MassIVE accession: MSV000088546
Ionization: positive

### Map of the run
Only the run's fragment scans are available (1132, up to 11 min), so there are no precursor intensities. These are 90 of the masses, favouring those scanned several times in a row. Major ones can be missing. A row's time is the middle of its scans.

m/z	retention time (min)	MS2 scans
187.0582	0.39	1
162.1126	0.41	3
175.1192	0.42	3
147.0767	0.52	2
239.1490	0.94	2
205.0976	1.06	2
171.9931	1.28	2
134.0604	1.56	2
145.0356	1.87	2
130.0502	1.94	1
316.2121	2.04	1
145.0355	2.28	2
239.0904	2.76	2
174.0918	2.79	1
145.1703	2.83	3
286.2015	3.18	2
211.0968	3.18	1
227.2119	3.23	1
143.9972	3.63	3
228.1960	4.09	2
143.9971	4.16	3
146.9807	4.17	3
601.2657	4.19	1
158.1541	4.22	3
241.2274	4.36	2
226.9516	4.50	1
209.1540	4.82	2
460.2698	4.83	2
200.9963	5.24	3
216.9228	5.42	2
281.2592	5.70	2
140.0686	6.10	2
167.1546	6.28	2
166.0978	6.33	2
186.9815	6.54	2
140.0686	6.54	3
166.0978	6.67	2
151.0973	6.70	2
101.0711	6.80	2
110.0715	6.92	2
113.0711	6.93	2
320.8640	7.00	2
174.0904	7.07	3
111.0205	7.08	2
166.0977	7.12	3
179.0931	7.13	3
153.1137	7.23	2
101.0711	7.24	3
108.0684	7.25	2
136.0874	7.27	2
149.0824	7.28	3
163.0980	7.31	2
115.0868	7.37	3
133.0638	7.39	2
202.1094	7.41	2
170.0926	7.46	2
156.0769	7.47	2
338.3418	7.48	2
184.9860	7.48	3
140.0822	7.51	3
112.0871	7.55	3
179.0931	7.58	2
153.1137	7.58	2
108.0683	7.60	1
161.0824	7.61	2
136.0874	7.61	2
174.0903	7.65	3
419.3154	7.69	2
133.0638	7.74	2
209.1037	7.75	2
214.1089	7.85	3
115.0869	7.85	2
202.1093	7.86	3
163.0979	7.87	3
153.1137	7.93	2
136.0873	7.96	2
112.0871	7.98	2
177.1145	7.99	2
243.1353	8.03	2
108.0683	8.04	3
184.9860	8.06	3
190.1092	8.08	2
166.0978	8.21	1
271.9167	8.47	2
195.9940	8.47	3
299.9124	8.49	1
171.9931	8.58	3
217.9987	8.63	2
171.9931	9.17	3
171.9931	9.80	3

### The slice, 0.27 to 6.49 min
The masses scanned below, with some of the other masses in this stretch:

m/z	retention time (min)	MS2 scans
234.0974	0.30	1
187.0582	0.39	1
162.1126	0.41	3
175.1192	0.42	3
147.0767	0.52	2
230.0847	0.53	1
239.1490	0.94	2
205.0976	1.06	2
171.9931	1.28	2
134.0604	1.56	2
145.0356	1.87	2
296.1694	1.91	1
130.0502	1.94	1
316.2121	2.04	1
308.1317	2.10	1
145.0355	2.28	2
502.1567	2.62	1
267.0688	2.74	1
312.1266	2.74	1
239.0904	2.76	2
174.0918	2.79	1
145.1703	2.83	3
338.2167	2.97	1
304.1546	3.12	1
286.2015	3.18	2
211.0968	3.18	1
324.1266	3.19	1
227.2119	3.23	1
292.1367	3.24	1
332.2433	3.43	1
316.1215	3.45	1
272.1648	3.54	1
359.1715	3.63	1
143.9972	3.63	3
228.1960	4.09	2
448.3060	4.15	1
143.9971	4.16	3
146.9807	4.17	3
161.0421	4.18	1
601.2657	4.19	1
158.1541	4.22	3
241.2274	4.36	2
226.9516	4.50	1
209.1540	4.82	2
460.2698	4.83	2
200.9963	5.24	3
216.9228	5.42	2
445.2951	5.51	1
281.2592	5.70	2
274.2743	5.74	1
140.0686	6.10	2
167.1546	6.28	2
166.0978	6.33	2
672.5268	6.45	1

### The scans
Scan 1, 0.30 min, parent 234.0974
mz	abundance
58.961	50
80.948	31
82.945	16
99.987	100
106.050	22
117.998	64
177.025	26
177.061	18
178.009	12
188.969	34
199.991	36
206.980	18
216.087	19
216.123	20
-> Best ion formula, uncertain: C9H16NO6+. Much of the strong signal is not assigned to this ion.

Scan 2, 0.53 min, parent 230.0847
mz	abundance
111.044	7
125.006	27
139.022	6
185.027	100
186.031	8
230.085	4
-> Best ion formula, uncertain: C10H16NO3S+.
Annotated peaks: m/z 111.044 C6H7O2+; m/z 125.006 C6H5OS+; m/z 139.022 C7H7OS+ loss of C3H9NO2; m/z 185.027 C8H9O3S+ loss of C2H7N; m/z 230.085 C10H16NO3S+ (precursor)

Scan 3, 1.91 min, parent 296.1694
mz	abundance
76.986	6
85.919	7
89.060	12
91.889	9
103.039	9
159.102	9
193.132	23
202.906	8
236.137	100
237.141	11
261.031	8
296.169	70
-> By mass alone: 159.102 C8H15O3+, 103.039 C4H7O3+, 89.060 C4H9O2+. No formula scored well. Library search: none.

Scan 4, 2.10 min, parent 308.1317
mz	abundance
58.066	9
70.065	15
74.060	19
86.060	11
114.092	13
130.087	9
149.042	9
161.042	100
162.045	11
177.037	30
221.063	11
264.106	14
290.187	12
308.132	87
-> Ion C16H22NO3S+, likely [M+H]+ of C16H21NO3S; structure open.
Annotated peaks: m/z 58.066 C3H8N+; m/z 70.065 C4H8N+; m/z 74.060 C3H8NO+; m/z 86.060 C4H8NO+; m/z 114.092 C6H12NO+; m/z 130.087 C6H12NO2+; m/z 149.042 C9H9S+; m/z 161.042 C10H9S+; m/z 177.037 C10H9OS+; m/z 221.063 C12H13O2S+ loss of C4H9NO; m/z 264.106 C14H18NO2S+ loss of C2H4O; m/z 308.132 C16H22NO3S+ (precursor)

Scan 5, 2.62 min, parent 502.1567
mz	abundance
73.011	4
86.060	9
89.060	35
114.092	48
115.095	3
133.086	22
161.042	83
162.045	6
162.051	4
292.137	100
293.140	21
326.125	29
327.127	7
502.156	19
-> Losses from the precursor: C6H8O6 to 326.125. By mass alone: 133.086 C6H13O3+, 114.092 C6H12NO+, 89.060 C4H9O2+, 86.060 C4H8NO+. No formula scored well. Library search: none.

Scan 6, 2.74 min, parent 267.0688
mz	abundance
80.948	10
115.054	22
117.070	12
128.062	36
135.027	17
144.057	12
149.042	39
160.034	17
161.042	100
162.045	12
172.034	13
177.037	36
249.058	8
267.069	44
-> Best ion formula, uncertain: C13H15O4S+.
Annotated peaks: m/z 115.054 C9H7+; m/z 117.070 C9H9+; m/z 128.062 C10H8+•; m/z 135.027 C8H7S+; m/z 144.057 C10H8O+•; m/z 149.042 C9H9S+; m/z 160.034 C10H8S+•; m/z 161.042 C10H9S+; m/z 172.034 C11H8S+•; m/z 177.037 C10H9OS+ loss of C3H6O3; m/z 249.058 C13H13O3S+ loss of H2O; m/z 267.069 C13H15O4S+ (precursor)

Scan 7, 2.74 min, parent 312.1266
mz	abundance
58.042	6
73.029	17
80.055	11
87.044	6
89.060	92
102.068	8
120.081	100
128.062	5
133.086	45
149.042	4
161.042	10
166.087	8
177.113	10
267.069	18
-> Best ion formula, uncertain: C15H22NO4S+.
Annotated peaks: m/z 73.029 C3H5O2+; m/z 87.044 C4H7O2+; m/z 120.081 C8H10N+; m/z 149.042 C9H9S+; m/z 161.042 C10H9S+; m/z 166.087 C9H12NO2+; m/z 267.069 C13H15O4S+ loss of C2H7N

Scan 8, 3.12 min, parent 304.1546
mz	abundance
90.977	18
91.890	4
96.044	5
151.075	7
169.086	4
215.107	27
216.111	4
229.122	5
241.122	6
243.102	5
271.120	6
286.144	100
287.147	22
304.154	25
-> Ion C17H22NO4+, likely [M+H]+ of C17H21NO4; structure open.
Annotated peaks: m/z 96.044 C5H6NO+; m/z 151.075 C9H11O2+; m/z 215.107 C14H15O2+ loss of C3H7NO2; m/z 229.122 C15H17O2+ loss of C2H5NO2; m/z 241.122 C16H17O2+ loss of CH5NO2; m/z 243.102 C15H15O3+ loss of C2H7NO; m/z 286.144 C17H20NO3+ loss of H2O; m/z 304.154 C17H22NO4+ (precursor)

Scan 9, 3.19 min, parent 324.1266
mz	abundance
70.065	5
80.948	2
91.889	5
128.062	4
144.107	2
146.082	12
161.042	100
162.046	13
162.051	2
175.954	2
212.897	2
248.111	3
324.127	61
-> Ion C16H22NO4S+, likely [M+H]+ of C16H21NO4S; structure open.
Annotated peaks: m/z 70.065 C4H8N+; m/z 146.082 C6H12NO3+; m/z 161.042 C10H9S+; m/z 324.127 C16H22NO4S+ (precursor)

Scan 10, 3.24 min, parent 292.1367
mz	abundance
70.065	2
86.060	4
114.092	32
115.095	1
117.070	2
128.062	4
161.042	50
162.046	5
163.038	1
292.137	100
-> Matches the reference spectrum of Edonerpic. Formula C16H21NO2S, ion [M+H]+, structure OC1CN(CCCOCCc2ccc3sccc3c2)C1.
Annotated peaks: m/z 70.065 C4H8N+; m/z 86.060 C4H8NO+ (*CN1CC(O)C1); m/z 114.092 C6H12NO+ (*CCCN1CC(O)C1); m/z 117.070 C9H9+; m/z 161.042 C10H9S+ (*CCc1ccc2sccc2c1); m/z 292.137 C16H22NO2S+ (precursor)

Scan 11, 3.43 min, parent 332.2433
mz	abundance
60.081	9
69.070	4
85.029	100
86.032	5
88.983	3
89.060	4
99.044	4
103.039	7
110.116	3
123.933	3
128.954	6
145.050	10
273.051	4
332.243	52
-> Level 3: CAR 10:0;O | C17H33NO5 | [M+H]+.
Annotated peaks: m/z 60.081 C3H10N+; m/z 85.029 C4H5O2+; m/z 103.039 C4H7O3+; m/z 145.050 C6H9O4+; m/z 332.243 C17H34NO5+ (precursor)

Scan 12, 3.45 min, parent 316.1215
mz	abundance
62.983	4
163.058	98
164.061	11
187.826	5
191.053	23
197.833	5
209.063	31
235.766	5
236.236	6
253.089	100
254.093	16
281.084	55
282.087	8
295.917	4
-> Losses from the precursor: H2O + NH3 to 281.084. Formula candidates: C14H22NO5S+, score 0.45. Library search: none.

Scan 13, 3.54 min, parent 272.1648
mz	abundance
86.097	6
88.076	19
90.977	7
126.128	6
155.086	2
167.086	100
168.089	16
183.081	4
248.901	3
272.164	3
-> Diphenhydramine-N-oxide, C[N+](C)([O-])CCOC(c1ccccc1)c1ccccc1; C17H21NO2, [M+H]+. No standard was run. Likely class: Benzene and substituted derivatives.
Possible structures for C17H21NO2 [M+H]+ (probability): Diphenhydramine-N-oxide, C[N+](C)([O-])CCOC(c1ccccc1)c1ccccc1 0.91; other 0.09
Annotated peaks: m/z 86.097 C5H12N+; m/z 88.076 C4H10NO+ (*CC[N+](C)(C)[O-]); m/z 126.128 C8H16N+; m/z 167.086 C13H11+ (*C(c1ccccc1)c1ccccc1); m/z 272.164 C17H22NO2+ (precursor)

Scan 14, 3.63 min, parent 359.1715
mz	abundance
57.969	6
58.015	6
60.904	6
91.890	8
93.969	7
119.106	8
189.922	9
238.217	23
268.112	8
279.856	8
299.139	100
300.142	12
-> Best ion formula, uncertain: C18H23N4O4+.
Annotated peaks: m/z 299.139 C17H19N2O3+ loss of CH4N2O

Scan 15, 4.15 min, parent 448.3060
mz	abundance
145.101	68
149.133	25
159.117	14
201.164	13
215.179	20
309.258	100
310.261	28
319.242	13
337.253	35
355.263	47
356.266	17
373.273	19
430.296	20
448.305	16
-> Ion formula C26H42NO5+; adduct and structure open.
Annotated peaks: m/z 145.101 C11H13+; m/z 149.133 C11H17+; m/z 159.117 C12H15+; m/z 201.164 C15H21+; m/z 215.179 C16H23+; m/z 309.258 C23H33+; m/z 319.242 C24H31+; m/z 337.253 C24H33O+; m/z 355.263 C24H35O2+ loss of C2H7NO3; m/z 373.273 C24H37O3+ loss of C2H5NO2; m/z 430.296 C26H40NO4+ loss of H2O; m/z 448.305 C26H42NO5+ (precursor)

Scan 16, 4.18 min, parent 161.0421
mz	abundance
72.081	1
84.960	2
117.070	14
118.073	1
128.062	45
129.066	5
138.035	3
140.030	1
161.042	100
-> Ion C10H9S+, likely [M+H]+ of C10H8S; structure open.
Possible structures for C10H8S [M+H]+ (probability): 2-Naphthalenethiol, Sc1ccc2ccccc2c1 0.25; 3-phenylthiophene, c1ccc(-c2ccsc2)cc1 0.06; 2-phenylthiophene, c1ccc(-c2cccs2)cc1 0.04; other 0.65
Annotated peaks: m/z 117.070 C9H9+ loss of CS; m/z 128.062 C10H8+•; m/z 161.042 C10H9S+ (precursor)

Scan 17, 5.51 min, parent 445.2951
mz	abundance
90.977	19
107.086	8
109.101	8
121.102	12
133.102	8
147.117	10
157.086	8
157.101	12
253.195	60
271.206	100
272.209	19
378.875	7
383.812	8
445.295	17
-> Ion C27H41O5+, likely [M+H]+ of C27H40O5; structure open. Likely class: Steroids and steroid derivatives.
Annotated peaks: m/z 107.086 C8H11+; m/z 109.101 C8H13+; m/z 121.102 C9H13+; m/z 133.102 C10H13+; m/z 147.117 C11H15+; m/z 157.086 C8H13O3+; m/z 157.101 C12H13+; m/z 253.195 C19H25+; m/z 271.206 C19H27O+; m/z 445.295 C27H41O5+ (precursor)

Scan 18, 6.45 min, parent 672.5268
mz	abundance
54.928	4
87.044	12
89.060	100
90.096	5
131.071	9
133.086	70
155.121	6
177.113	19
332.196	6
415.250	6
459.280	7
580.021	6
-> Ion C34H74NO11+, likely [M+NH4]+ of C34H70O11; structure open.
Possible structures for C34H70O11 [M+NH4]+ (probability): CCCCCCCCCCCCCCOCCOCCOCCOCCOCCOCCOCCOCCOCCOCCO 0.28; CCCCCCCCCCCCC(C)OCCOCCOCCOCCOCCOCCOCCOCCOCCOCCO (in silico) 0.05; other 0.67
Annotated peaks: m/z 87.044 C4H7O2+; m/z 89.060 C4H9O2+; m/z 131.071 C6H11O3+; m/z 133.086 C6H13O3+; m/z 177.113 C8H17O4+; m/z 459.280 C20H43O11+

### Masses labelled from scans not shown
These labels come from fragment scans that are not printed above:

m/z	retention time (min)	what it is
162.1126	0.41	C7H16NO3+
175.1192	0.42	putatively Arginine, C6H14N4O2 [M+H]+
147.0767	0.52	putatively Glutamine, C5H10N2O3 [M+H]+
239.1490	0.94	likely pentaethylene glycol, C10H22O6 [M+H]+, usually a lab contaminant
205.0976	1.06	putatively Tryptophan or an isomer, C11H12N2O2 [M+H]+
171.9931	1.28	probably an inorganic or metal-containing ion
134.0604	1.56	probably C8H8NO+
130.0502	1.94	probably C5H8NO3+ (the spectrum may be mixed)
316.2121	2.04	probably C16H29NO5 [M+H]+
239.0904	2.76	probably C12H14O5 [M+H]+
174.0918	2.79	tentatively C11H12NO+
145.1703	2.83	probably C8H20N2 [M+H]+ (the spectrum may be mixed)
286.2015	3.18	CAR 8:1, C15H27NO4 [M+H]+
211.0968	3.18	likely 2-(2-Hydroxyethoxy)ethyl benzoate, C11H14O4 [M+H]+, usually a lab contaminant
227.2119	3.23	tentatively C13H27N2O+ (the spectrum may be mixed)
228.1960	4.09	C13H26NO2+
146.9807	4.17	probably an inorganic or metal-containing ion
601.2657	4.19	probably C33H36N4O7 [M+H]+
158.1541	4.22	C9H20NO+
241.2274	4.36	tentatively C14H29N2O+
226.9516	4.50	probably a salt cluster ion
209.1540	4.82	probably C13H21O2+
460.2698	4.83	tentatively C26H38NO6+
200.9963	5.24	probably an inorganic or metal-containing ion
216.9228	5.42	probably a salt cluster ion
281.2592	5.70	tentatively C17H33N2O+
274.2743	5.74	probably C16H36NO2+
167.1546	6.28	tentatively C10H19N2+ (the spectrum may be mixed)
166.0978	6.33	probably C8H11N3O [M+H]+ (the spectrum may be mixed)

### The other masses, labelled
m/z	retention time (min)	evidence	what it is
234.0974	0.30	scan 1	tentatively C9H16NO6+ (the spectrum may be mixed)
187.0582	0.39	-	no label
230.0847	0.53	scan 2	tentatively C10H16NO3S+
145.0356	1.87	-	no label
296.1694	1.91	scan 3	no label
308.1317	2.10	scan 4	probably C16H21NO3S [M+H]+
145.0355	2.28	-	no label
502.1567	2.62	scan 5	no label
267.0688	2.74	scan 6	tentatively C13H15O4S+
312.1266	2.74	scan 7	tentatively C15H22NO4S+
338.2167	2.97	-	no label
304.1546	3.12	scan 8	probably C17H21NO4 [M+H]+
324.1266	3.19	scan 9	probably C16H21NO4S [M+H]+
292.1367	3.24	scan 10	putatively Edonerpic, C16H21NO2S [M+H]+
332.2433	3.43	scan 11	CAR 10:0;O, C17H33NO5 [M+H]+
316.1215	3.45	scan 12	no label
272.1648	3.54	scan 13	Diphenhydramine-N-oxide, C17H21NO2 [M+H]+
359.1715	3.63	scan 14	tentatively C18H23N4O4+
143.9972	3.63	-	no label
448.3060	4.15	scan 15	C26H42NO5+
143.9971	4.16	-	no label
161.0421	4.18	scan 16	probably C10H8S [M+H]+
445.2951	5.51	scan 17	probably C27H40O5 [M+H]+
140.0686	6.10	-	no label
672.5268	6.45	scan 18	probably C34H70O11 [M+NH4]+, in a PEG-type series, so probably a contaminant